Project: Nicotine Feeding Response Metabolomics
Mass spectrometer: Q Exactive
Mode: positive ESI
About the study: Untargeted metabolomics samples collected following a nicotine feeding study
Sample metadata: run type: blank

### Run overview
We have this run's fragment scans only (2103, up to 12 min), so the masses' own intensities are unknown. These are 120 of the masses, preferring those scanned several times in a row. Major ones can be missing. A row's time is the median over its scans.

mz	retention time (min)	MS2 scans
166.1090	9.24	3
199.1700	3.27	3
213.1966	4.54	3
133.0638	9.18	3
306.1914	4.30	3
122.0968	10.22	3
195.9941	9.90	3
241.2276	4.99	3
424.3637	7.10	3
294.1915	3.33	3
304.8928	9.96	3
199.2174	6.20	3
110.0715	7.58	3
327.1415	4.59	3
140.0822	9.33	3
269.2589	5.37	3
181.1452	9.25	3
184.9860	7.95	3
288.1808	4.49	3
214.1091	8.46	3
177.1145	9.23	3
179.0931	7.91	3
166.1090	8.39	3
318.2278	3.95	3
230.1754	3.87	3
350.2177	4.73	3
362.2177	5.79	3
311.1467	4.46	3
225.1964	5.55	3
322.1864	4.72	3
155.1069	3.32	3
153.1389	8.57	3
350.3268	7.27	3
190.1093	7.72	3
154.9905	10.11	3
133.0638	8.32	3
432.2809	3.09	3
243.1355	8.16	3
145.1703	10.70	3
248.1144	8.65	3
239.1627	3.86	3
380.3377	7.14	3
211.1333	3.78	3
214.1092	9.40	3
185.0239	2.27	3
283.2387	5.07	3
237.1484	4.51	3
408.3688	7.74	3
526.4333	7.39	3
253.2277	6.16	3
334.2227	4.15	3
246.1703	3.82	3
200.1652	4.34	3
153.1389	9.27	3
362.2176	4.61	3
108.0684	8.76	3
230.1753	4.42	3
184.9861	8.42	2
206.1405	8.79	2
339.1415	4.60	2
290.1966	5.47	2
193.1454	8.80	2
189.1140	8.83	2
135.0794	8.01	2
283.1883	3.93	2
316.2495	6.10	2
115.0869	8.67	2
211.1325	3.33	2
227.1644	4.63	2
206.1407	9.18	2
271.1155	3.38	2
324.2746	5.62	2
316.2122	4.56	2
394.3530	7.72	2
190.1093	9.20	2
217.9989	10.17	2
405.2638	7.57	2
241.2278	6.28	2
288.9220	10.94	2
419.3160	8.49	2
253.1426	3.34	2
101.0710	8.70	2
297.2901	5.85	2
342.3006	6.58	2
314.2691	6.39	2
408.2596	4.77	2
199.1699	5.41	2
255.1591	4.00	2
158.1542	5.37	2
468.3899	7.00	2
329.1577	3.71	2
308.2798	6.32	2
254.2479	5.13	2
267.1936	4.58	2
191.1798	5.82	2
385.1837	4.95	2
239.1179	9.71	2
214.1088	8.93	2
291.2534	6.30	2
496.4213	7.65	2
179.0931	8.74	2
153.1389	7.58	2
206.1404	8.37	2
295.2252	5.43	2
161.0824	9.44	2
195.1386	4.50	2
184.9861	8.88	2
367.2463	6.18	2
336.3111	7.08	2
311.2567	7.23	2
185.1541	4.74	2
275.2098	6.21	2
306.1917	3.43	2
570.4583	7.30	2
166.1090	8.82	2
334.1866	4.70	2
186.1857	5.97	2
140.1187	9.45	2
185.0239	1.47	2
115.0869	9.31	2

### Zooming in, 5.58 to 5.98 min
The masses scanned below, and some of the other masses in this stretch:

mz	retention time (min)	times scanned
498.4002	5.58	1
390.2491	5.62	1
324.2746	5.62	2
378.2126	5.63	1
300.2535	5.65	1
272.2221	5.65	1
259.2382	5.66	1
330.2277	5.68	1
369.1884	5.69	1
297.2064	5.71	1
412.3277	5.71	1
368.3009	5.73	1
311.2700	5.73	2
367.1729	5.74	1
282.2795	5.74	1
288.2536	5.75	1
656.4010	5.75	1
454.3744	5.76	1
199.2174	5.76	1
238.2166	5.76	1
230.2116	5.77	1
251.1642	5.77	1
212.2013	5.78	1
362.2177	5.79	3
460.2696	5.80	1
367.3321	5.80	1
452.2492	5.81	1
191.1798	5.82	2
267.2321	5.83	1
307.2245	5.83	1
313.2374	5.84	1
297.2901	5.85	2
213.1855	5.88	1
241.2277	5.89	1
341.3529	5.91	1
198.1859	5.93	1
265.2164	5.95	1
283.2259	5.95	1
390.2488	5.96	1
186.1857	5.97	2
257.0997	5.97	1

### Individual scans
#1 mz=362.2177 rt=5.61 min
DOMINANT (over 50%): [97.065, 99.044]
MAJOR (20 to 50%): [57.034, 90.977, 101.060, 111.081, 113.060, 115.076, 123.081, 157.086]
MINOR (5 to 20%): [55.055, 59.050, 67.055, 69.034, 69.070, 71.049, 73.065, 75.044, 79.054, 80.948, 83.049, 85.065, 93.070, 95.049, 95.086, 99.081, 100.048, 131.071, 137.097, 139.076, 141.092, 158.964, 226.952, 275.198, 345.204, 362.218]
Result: C17H32NO7+; most likely C17H28O7 as [M+NH4]+. No structure assigned.
Peak assignments: 55.055 C4H7+; 57.034 C3H5O+; 59.050 C3H7O+; 67.055 C5H7+; 69.034 C4H5O+; 69.070 C5H9+; 71.049 C4H7O+; 73.065 C4H9O+; 75.044 C3H7O2+; 79.054 C6H7+; 83.049 C5H7O+; 85.065 C5H9O+; 93.070 C7H9+; 95.049 C6H7O+; 95.086 C7H11+; 97.065 C6H9O+; 99.044 C5H7O2+; 99.081 C6H11O+; 101.060 C5H9O2+; 111.081 C7H11O+; 113.060 C6H9O2+; 115.076 C6H11O2+; 123.081 C8H11O+; 131.071 C6H11O3+; 137.097 C9H13O+; 139.076 C8H11O2+; 141.092 C8H13O2+; 157.086 C8H13O3+; 362.218 C17H32NO7+ (precursor)

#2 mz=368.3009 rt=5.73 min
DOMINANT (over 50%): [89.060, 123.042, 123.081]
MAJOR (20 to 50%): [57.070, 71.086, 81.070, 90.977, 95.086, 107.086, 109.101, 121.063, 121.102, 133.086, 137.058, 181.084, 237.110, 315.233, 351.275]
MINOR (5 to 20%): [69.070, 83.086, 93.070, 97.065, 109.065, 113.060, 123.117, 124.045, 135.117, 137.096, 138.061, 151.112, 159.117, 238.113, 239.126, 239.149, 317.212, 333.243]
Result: Tentative composition C18H42NO6+.
Peak assignments: 57.070 C4H9+; 69.070 C5H9+; 71.086 C5H11+; 81.070 C6H9+; 83.086 C6H11+; 89.060 C4H9O2+; 93.070 C7H9+; 95.086 C7H11+; 97.065 C6H9O+; 107.086 C8H11+; 109.065 C7H9O+; 109.101 C8H13+; 113.060 C6H9O2+; 121.102 C9H13+; 123.081 C8H11O+; 123.117 C9H15+; 133.086 C6H13O3+; 135.117 C10H15+; 137.096 C9H13O+; 151.112 C10H15O+; 159.117 C12H15+; 239.149 C10H23O6+ loss of C8H19N; 351.275 C18H39O6+ loss of NH3

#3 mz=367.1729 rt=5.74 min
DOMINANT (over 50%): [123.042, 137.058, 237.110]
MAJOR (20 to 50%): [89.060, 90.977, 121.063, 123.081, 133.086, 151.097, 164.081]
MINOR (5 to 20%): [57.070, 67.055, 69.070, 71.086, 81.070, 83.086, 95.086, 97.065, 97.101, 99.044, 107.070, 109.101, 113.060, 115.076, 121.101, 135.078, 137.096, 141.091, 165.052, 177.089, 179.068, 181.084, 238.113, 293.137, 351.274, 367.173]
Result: Elutes with scan 1, and the two masses fit one molecule, C17H28O7, as [M+NH4]+ there and [M+Na]+ here. The ion is then C17H28NaO7+.
Peak assignments: 57.070 C4H9+; 67.055 C5H7+; 69.070 C5H9+; 71.086 C5H11+; 81.070 C6H9+; 83.086 C6H11+; 89.060 C4H9O2+; 95.086 C7H11+; 97.065 C6H9O+; 97.101 C7H13+; 99.044 C5H7O2+; 107.070 C4H11O3+; 109.101 C8H13+; 113.060 C6H9O2+; 115.076 C6H11O2+; 121.063 C6H10NaO+; 121.101 C9H13+; 123.042 C5H8NaO2+; 123.081 C8H11O+; 133.086 C6H13O3+; 135.078 C7H12NaO+; 137.058 C6H10NaO2+; 137.096 C9H13O+; 141.091 C8H13O2+; 151.097 C6H15O4+; 165.052 C7H10NaO3+; 177.089 C9H14NaO2+ loss of C8H14O5; 179.068 C8H12NaO3+ loss of C9H16O4; 181.084 C8H14NaO3+ loss of C9H14O4; 237.110 C11H18NaO4+ loss of C6H10O3; 293.137 C14H22NaO5+ loss of C3H6O2; 367.173 C17H28NaO7+ (precursor)

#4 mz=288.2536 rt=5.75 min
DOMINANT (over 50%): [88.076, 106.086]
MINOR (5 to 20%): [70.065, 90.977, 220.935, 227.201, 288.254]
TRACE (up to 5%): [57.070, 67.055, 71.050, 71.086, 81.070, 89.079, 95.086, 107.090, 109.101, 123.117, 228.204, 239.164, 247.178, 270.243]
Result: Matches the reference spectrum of Lauryl diethanolamide. Formula C16H33NO3, ion [M+H]+, structure CCCCCCCCCCCC(=O)N(CCO)CCO. The spectrum does not place double bonds or branches. (Lipids and lipid-like molecules / Fatty Acyls).
Peak assignments: 67.055 C5H7+; 70.065 C4H8N+; 71.086 C5H11+; 81.070 C6H9+; 88.076 C4H10NO+; 95.086 C7H11+; 106.086 C4H12NO2+ loss of C12H22O; 109.101 C8H13+; 227.201 C14H27O2+ loss of C2H7NO; 270.243 C16H32NO2+ loss of H2O; 288.254 C16H34NO3+ (precursor)

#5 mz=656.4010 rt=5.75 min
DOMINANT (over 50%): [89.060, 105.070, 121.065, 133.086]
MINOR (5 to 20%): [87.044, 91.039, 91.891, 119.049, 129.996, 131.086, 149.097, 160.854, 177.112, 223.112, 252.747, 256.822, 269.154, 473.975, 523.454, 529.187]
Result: C34H58NO11+; most likely C34H54O11 as [M+NH4]+. No structure assigned.
Peak assignments: 87.044 C4H7O2+; 89.060 C4H9O2+; 91.039 C3H7O3+; 105.070 C8H9+; 119.049 C8H7O+; 121.065 C8H9O+; 131.086 C10H11+; 133.086 C6H13O3+; 149.097 C10H13O+; 177.112 C8H17O4+; 223.112 C16H15O+; 269.154 C18H21O2+
Chance of each structure for C34H54O11 [M+NH4]+: CC(c1ccccc1)c1ccc(OCCOCCOCCOCCOCCOCCOCCOCCOCCOCCO)cc1 (in silico), p=0.08; CC(c1ccccc1)c1ccccc1OCCOCCOCCOCCOCCOCCOCCOCCOCCOCCO (in silico), p=0.03; other, p=0.89

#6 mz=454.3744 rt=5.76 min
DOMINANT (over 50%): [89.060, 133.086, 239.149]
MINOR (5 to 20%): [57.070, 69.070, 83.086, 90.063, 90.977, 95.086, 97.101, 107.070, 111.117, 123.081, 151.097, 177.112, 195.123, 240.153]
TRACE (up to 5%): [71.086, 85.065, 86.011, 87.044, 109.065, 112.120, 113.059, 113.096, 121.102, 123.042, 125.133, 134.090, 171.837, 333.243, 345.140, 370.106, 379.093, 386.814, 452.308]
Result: Tentatively CCCCCCCCCCCOCCOCCOCCOCCOCCOCCO or a related isomer (C23H48O7, [M+NH4]+).
Peak assignments: 57.070 C4H9+; 69.070 C5H9+; 83.086 C6H11+; 87.044 C4H7O2+; 89.060 C4H9O2+; 95.086 C7H11+; 97.101 C7H13+; 107.070 C4H11O3+; 111.117 C8H15+; 123.081 C8H11O+; 133.086 C6H13O3+; 151.097 C6H15O4+; 177.112 C8H17O4+; 195.123 C8H19O5+; 239.149 C10H23O6+

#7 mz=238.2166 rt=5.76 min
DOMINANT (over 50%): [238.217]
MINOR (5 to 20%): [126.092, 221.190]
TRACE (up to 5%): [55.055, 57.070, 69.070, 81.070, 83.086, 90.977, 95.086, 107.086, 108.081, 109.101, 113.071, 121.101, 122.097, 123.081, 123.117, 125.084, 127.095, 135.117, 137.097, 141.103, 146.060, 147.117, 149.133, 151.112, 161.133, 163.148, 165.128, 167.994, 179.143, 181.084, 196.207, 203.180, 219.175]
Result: Composition C15H28NO+; not identified further.
Peak assignments: 55.055 C4H7+ loss of C11H21NO; 57.070 C4H9+ loss of C11H19NO; 69.070 C5H9+ loss of C10H19NO; 81.070 C6H9+ loss of C9H19NO; 83.086 C6H11+ loss of C9H17NO; 95.086 C7H11+ loss of C8H17NO; 107.086 C8H11+ loss of C7H17NO; 108.081 C7H10N+ loss of C8H18O; 109.101 C8H13+ loss of C7H15NO; 121.101 C9H13+ loss of C6H15NO; 122.097 C8H12N+ loss of C7H16O; 123.081 C8H11O+ loss of C7H17N; 123.117 C9H15+ loss of C6H13NO; 126.092 C7H12NO+ loss of C8H16; 135.117 C10H15+ loss of C5H13NO; 137.097 C9H13O+ loss of C6H15N; 149.133 C11H17+ loss of C4H11NO; 151.112 C10H15O+ loss of C5H13N; 161.133 C12H17+; 163.148 C12H19+ loss of C3H9NO; 165.128 C11H17O+ loss of C4H11N; 179.143 C12H19O+ loss of C3H9N; 196.207 C13H26N+ loss of C2H2O; 203.180 C15H23+ loss of H2O + NH3; 221.190 C15H25O+ loss of NH3; 238.217 C15H28NO+ (precursor)

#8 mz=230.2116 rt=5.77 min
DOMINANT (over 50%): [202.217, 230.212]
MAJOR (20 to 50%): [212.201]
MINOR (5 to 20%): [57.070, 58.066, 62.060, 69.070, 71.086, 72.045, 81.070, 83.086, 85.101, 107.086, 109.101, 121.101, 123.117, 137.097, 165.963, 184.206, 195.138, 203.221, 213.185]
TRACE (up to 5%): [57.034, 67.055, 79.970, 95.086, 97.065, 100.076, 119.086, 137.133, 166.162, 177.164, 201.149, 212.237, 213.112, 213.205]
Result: C13H28NO2+; most likely C13H27NO2 as [M+H]+. No structure assigned.
Peak assignments: 57.034 C3H5O+ loss of C10H23NO; 57.070 C4H9+ loss of C9H19NO2; 58.066 C3H8N+ loss of C10H20O2; 62.060 C2H8NO+ loss of C11H20O; 69.070 C5H9+ loss of C8H19NO2; 71.086 C5H11+ loss of C8H17NO2; 72.045 C3H6NO+ loss of C10H22O; 81.070 C6H9+; 83.086 C6H11+ loss of C7H17NO2; 85.101 C6H13+ loss of C7H15NO2; 100.076 C5H10NO+ loss of C8H18O; 107.086 C8H11+; 109.101 C8H13+; 121.101 C9H13+; 123.117 C9H15+; 137.133 C10H17+; 177.164 C13H21+ loss of 2 H2O + NH3; 184.206 C12H26N+ loss of CH2O2; 202.217 C12H28NO+ loss of CO; 212.201 C13H26NO+ loss of H2O; 213.185 C13H25O2+ loss of NH3; 230.212 C13H28NO2+ (precursor)

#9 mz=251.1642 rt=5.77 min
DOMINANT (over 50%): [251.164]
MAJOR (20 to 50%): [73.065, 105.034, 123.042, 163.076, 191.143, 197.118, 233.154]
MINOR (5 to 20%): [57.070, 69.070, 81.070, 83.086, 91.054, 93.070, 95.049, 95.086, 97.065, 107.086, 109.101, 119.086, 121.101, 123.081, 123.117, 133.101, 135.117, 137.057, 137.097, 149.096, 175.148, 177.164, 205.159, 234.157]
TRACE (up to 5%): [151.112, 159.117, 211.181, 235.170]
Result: Composition C15H23O3+; not identified further.
Peak assignments: 57.070 C4H9+ loss of C11H14O3; 69.070 C5H9+ loss of C10H14O3; 73.065 C4H9O+ loss of C11H14O2; 81.070 C6H9+ loss of C9H14O3; 83.086 C6H11+ loss of C9H12O3; 91.054 C7H7+ loss of C8H16O3; 93.070 C7H9+ loss of C8H14O3; 95.049 C6H7O+ loss of C9H16O2; 95.086 C7H11+ loss of C8H12O3; 97.065 C6H9O+ loss of C9H14O2; 105.034 C7H5O+ loss of C8H18O2; 107.086 C8H11+ loss of C7H12O3; 109.101 C8H13+ loss of C7H10O3; 119.086 C9H11+ loss of C6H12O3; 121.101 C9H13+ loss of C6H10O3; 123.081 C8H11O+ loss of C7H12O2; 123.117 C9H15+ loss of C6H8O3; 133.101 C10H13+ loss of C5H10O3; 135.117 C10H15+ loss of C5H8O3; 137.097 C9H13O+ loss of C6H10O2; 149.096 C10H13O+ loss of C5H10O2; 151.112 C10H15O+ loss of C5H8O2; 159.117 C12H15+ loss of C3H8O3; 163.076 C10H11O2+ loss of C5H12O; 175.148 C13H19+ loss of C2H4O3; 177.164 C13H21+ loss of C2H2O3; 191.143 C13H19O+ loss of C2H4O2; 197.118 C11H17O3+ loss of C4H6; 205.159 C14H21O+ loss of CH2O2; 233.154 C15H21O2+ loss of H2O; 251.164 C15H23O3+ (precursor)

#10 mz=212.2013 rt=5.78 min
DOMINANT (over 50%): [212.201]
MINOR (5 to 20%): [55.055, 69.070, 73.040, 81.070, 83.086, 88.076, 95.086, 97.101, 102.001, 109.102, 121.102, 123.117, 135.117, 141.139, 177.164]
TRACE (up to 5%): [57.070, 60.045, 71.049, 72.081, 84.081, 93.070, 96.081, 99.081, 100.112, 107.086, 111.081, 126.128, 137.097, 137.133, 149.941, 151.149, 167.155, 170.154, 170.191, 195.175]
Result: C13H26NO+; most likely C13H25NO as [M+H]+. No structure assigned.
Peak assignments: 55.055 C4H7+ loss of C9H19NO; 57.070 C4H9+ loss of C9H17NO; 60.045 C2H6NO+ loss of C11H20; 69.070 C5H9+ loss of C8H17NO; 71.049 C4H7O+ loss of C9H19N; 72.081 C4H10N+ loss of C9H16O; 81.070 C6H9+ loss of C7H17NO; 83.086 C6H11+ loss of C7H15NO; 84.081 C5H10N+ loss of C8H16O; 88.076 C4H10NO+ loss of C9H16; 93.070 C7H9+; 95.086 C7H11+ loss of C6H15NO; 96.081 C6H10N+ loss of C7H16O; 97.101 C7H13+ loss of C6H13NO; 99.081 C6H11O+ loss of C7H15N; 100.112 C6H14N+ loss of C7H12O; 107.086 C8H11+; 109.102 C8H13+ loss of C5H13NO; 111.081 C7H11O+ loss of C6H15N; 123.117 C9H15+ loss of C4H11NO; 126.128 C8H16N+ loss of C5H10O; 135.117 C10H15+; 137.133 C10H17+ loss of C3H9NO; 151.149 C11H19+ loss of C2H7NO; 170.154 C10H20NO+ loss of C3H6; 170.191 C11H24N+ loss of C2H2O; 177.164 C13H21+ loss of H2O + NH3; 195.175 C13H23O+ loss of NH3; 212.201 C13H26NO+ (precursor)

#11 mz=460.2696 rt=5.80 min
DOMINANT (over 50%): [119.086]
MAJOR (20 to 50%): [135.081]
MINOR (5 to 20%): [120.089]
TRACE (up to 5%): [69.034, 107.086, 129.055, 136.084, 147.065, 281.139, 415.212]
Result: By mass alone: 135.081 C9H11O+, 119.086 C9H11+.

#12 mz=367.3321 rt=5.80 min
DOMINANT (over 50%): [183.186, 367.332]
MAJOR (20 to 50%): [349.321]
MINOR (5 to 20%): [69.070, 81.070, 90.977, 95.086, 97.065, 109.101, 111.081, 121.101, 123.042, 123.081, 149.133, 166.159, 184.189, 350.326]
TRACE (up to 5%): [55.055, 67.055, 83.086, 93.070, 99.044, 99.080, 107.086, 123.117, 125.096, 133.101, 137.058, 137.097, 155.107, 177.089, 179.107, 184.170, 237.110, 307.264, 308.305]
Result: Composition C22H43N2O2+; not identified further.
Peak assignments: 67.055 C5H7+; 69.070 C5H9+; 81.070 C6H9+; 83.086 C6H11+; 95.086 C7H11+; 97.065 C6H9O+; 99.044 C5H7O2+; 107.086 C8H11+; 109.101 C8H13+; 111.081 C7H11O+; 121.101 C9H13+; 123.081 C8H11O+; 123.117 C9H15+; 125.096 C8H13O+; 137.097 C9H13O+; 149.133 C11H17+; 166.159 C11H20N+; 183.186 C11H23N2+ loss of C11H20O2; 184.170 C11H22NO+ loss of C11H21NO; 307.264 C20H35O2+ loss of C2H8N2; 349.321 C22H41N2O+ loss of H2O; 367.332 C22H43N2O2+ (precursor)

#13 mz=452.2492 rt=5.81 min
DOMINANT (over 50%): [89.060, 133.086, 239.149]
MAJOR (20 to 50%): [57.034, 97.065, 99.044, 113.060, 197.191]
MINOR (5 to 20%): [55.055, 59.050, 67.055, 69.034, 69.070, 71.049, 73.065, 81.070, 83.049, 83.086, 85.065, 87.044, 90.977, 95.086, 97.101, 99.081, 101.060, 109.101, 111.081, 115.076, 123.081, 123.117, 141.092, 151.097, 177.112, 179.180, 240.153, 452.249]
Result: Formula candidates: C20H38NO10+ 0.86. Top candidate: [M+NH4]+ of C20H34O10. Assuming C20H38NO10+: assigned ions: 239.149 C10H23O6+, 197.191 C13H25O+, 179.180 C13H23+, 177.112 C8H17O4+, 151.097 C6H15O4+, 141.092 C8H13O2+, 133.086 C6H13O3+, 123.117 C9H15+, 123.081 C8H11O+, 115.076 C6H11O2+, 113.060 C6H9O2+, 111.081 C7H11O+, 109.101 C8H13+, 101.060 C5H9O2+, 99.081 C6H11O+, 99.044 C5H7O2+, 97.101 C7H13+, 97.065 C6H9O+, 95.086 C7H11+, 89.060 C4H9O2+, 87.044 C4H7O2+, 85.065 C5H9O+, 83.086 C6H11+, 83.049 C5H7O+, 81.070 C6H9+, 73.065 C4H9O+, 71.049 C4H7O+, 69.070 C5H9+, 69.034 C4H5O+, 67.055 C5H7+, 59.050 C3H7O+, 57.034 C3H5O+, 55.055 C4H7+.

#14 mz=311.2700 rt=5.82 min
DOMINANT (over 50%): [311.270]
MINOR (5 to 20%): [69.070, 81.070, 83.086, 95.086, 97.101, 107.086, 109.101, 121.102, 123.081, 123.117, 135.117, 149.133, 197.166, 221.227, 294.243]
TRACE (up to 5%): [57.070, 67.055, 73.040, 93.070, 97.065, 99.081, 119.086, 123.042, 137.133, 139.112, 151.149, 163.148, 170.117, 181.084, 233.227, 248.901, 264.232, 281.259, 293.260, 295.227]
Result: Composition C18H35N2O2+; not identified further. This scan alone may not settle the call.
Peak assignments: 57.070 C4H9+; 67.055 C5H7+; 69.070 C5H9+; 73.040 C2H5N2O+; 81.070 C6H9+; 83.086 C6H11+; 93.070 C7H9+; 95.086 C7H11+; 97.065 C6H9O+; 97.101 C7H13+; 99.081 C6H11O+; 107.086 C8H11+; 109.101 C8H13+; 119.086 C9H11+; 121.102 C9H13+ loss of C9H22N2O2; 123.081 C8H11O+ loss of C10H24N2O; 123.117 C9H15+ loss of C9H20N2O2; 135.117 C10H15+ loss of C8H20N2O2; 137.133 C10H17+ loss of C8H18N2O2; 139.112 C9H15O+ loss of C9H20N2O; 149.133 C11H17+ loss of C7H18N2O2; 151.149 C11H19+ loss of C7H16N2O2; 163.148 C12H19+ loss of C6H16N2O2; 170.117 C9H16NO2+ loss of C9H19N; 197.166 C11H21N2O+ loss of C7H14O; 221.227 C16H29+ loss of C2H6N2O2; 233.227 C17H29+ loss of CH6N2O2; 264.232 C17H30NO+ loss of CH5NO; 281.259 C17H33N2O+ loss of CH2O; 293.260 C18H33N2O+ loss of H2O; 294.243 C18H32NO2+ loss of NH3; 311.270 C18H35N2O2+ (precursor)

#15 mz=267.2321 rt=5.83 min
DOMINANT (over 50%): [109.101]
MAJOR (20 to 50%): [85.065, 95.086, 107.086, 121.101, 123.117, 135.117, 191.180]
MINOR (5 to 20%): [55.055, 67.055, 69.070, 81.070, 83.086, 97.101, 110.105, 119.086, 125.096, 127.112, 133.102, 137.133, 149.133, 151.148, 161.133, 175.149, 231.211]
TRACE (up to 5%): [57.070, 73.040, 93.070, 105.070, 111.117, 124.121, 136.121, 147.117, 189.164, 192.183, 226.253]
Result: C17H31O2+; most likely C17H30O2 as [M+H]+. No structure assigned.
Peak assignments: 55.055 C4H7+; 57.070 C4H9+; 67.055 C5H7+; 69.070 C5H9+ loss of C12H22O2; 81.070 C6H9+ loss of C11H22O2; 83.086 C6H11+ loss of C11H20O2; 85.065 C5H9O+ loss of C12H22O; 93.070 C7H9+ loss of C10H22O2; 95.086 C7H11+ loss of C10H20O2; 97.101 C7H13+ loss of C10H18O2; 107.086 C8H11+ loss of C9H20O2; 109.101 C8H13+ loss of C9H18O2; 119.086 C9H11+; 121.101 C9H13+ loss of C8H18O2; 123.117 C9H15+ loss of C8H16O2; 125.096 C8H13O+ loss of C9H18O; 127.112 C8H15O+ loss of C9H16O; 133.102 C10H13+; 135.117 C10H15+ loss of C7H16O2; 137.133 C10H17+ loss of C7H14O2; 149.133 C11H17+ loss of C6H14O2; 151.148 C11H19+ loss of C6H12O2; 191.180 C14H23+ loss of C3H8O2; 231.211 C17H27+ loss of 2 H2O

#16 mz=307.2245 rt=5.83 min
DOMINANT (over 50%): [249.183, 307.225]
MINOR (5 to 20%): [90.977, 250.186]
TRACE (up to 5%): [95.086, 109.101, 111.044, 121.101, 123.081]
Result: Tentative composition C17H32NaO3+.
Peak assignments: 249.183 C14H26NaO2+ loss of C3H6O; 307.225 C17H32NaO3+ (precursor)

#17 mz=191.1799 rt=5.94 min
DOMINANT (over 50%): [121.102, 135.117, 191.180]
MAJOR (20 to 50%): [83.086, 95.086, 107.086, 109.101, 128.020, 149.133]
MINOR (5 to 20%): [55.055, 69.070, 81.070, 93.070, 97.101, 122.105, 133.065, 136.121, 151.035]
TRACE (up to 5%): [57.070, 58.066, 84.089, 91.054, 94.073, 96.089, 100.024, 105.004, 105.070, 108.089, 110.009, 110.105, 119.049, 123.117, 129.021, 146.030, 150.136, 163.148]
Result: Composition C14H23+; not identified further.
Peak assignments: 55.055 C4H7+ loss of C10H16; 69.070 C5H9+ loss of C9H14; 81.070 C6H9+ loss of C8H14; 83.086 C6H11+ loss of C8H12; 93.070 C7H9+ loss of C7H14; 95.086 C7H11+ loss of C7H12; 97.101 C7H13+ loss of C7H10; 105.070 C8H9+ loss of C6H14; 107.086 C8H11+ loss of C6H12; 109.101 C8H13+ loss of C6H10; 121.102 C9H13+ loss of C5H10; 123.117 C9H15+ loss of C5H8; 135.117 C10H15+ loss of C4H8; 149.133 C11H17+ loss of C3H6; 191.180 C14H23+ (precursor)

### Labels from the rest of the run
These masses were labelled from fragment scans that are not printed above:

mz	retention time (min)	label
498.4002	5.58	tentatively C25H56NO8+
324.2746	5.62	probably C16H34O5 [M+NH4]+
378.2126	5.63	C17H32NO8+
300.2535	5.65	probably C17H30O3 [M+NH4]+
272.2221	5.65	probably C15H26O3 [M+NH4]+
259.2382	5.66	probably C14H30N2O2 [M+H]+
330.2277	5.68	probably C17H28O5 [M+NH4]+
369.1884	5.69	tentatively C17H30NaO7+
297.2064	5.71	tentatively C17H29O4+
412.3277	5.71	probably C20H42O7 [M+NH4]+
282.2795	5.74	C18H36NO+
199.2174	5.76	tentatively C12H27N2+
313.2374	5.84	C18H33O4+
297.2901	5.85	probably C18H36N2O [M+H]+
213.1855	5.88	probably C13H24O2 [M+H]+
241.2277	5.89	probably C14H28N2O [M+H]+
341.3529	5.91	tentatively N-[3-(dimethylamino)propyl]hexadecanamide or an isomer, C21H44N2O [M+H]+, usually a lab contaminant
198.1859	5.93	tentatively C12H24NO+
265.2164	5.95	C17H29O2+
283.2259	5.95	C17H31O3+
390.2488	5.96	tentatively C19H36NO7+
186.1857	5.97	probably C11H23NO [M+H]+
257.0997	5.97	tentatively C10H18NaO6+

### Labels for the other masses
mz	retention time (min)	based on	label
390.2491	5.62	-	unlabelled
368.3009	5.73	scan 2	tentatively C18H42NO6+
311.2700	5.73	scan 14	probably C18H35N2O2+
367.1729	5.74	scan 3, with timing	probably [M+Na]+ of the molecule that gives 362.2177 (C17H28O7)
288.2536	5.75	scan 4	putatively Lauryl diethanolamide or an isomer, C16H33NO3 [M+H]+, usually a lab contaminant
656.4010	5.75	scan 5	probably C34H54O11 [M+NH4]+
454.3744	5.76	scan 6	tentatively CCCCCCCCCCCOCCOCCOCCOCCOCCOCCO or an isomer, C23H48O7 [M+NH4]+, usually a lab contaminant
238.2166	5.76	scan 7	C15H28NO+
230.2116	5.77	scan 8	probably C13H27NO2 [M+H]+
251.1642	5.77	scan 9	C15H23O3+
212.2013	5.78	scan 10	probably C13H25NO [M+H]+
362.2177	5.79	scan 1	probably C17H28O7 [M+NH4]+
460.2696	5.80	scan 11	unlabelled
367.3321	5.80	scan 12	C22H43N2O2+
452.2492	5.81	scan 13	unlabelled
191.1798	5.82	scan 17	C14H23+
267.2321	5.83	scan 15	probably C17H30O2 [M+H]+
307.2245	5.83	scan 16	tentatively C17H32NaO3+

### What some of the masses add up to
- At 5.79 min, 2 masses probably come from one molecule, C17H28O7: 362.2177 [M+NH4]+ and 367.1729 [M+Na]+.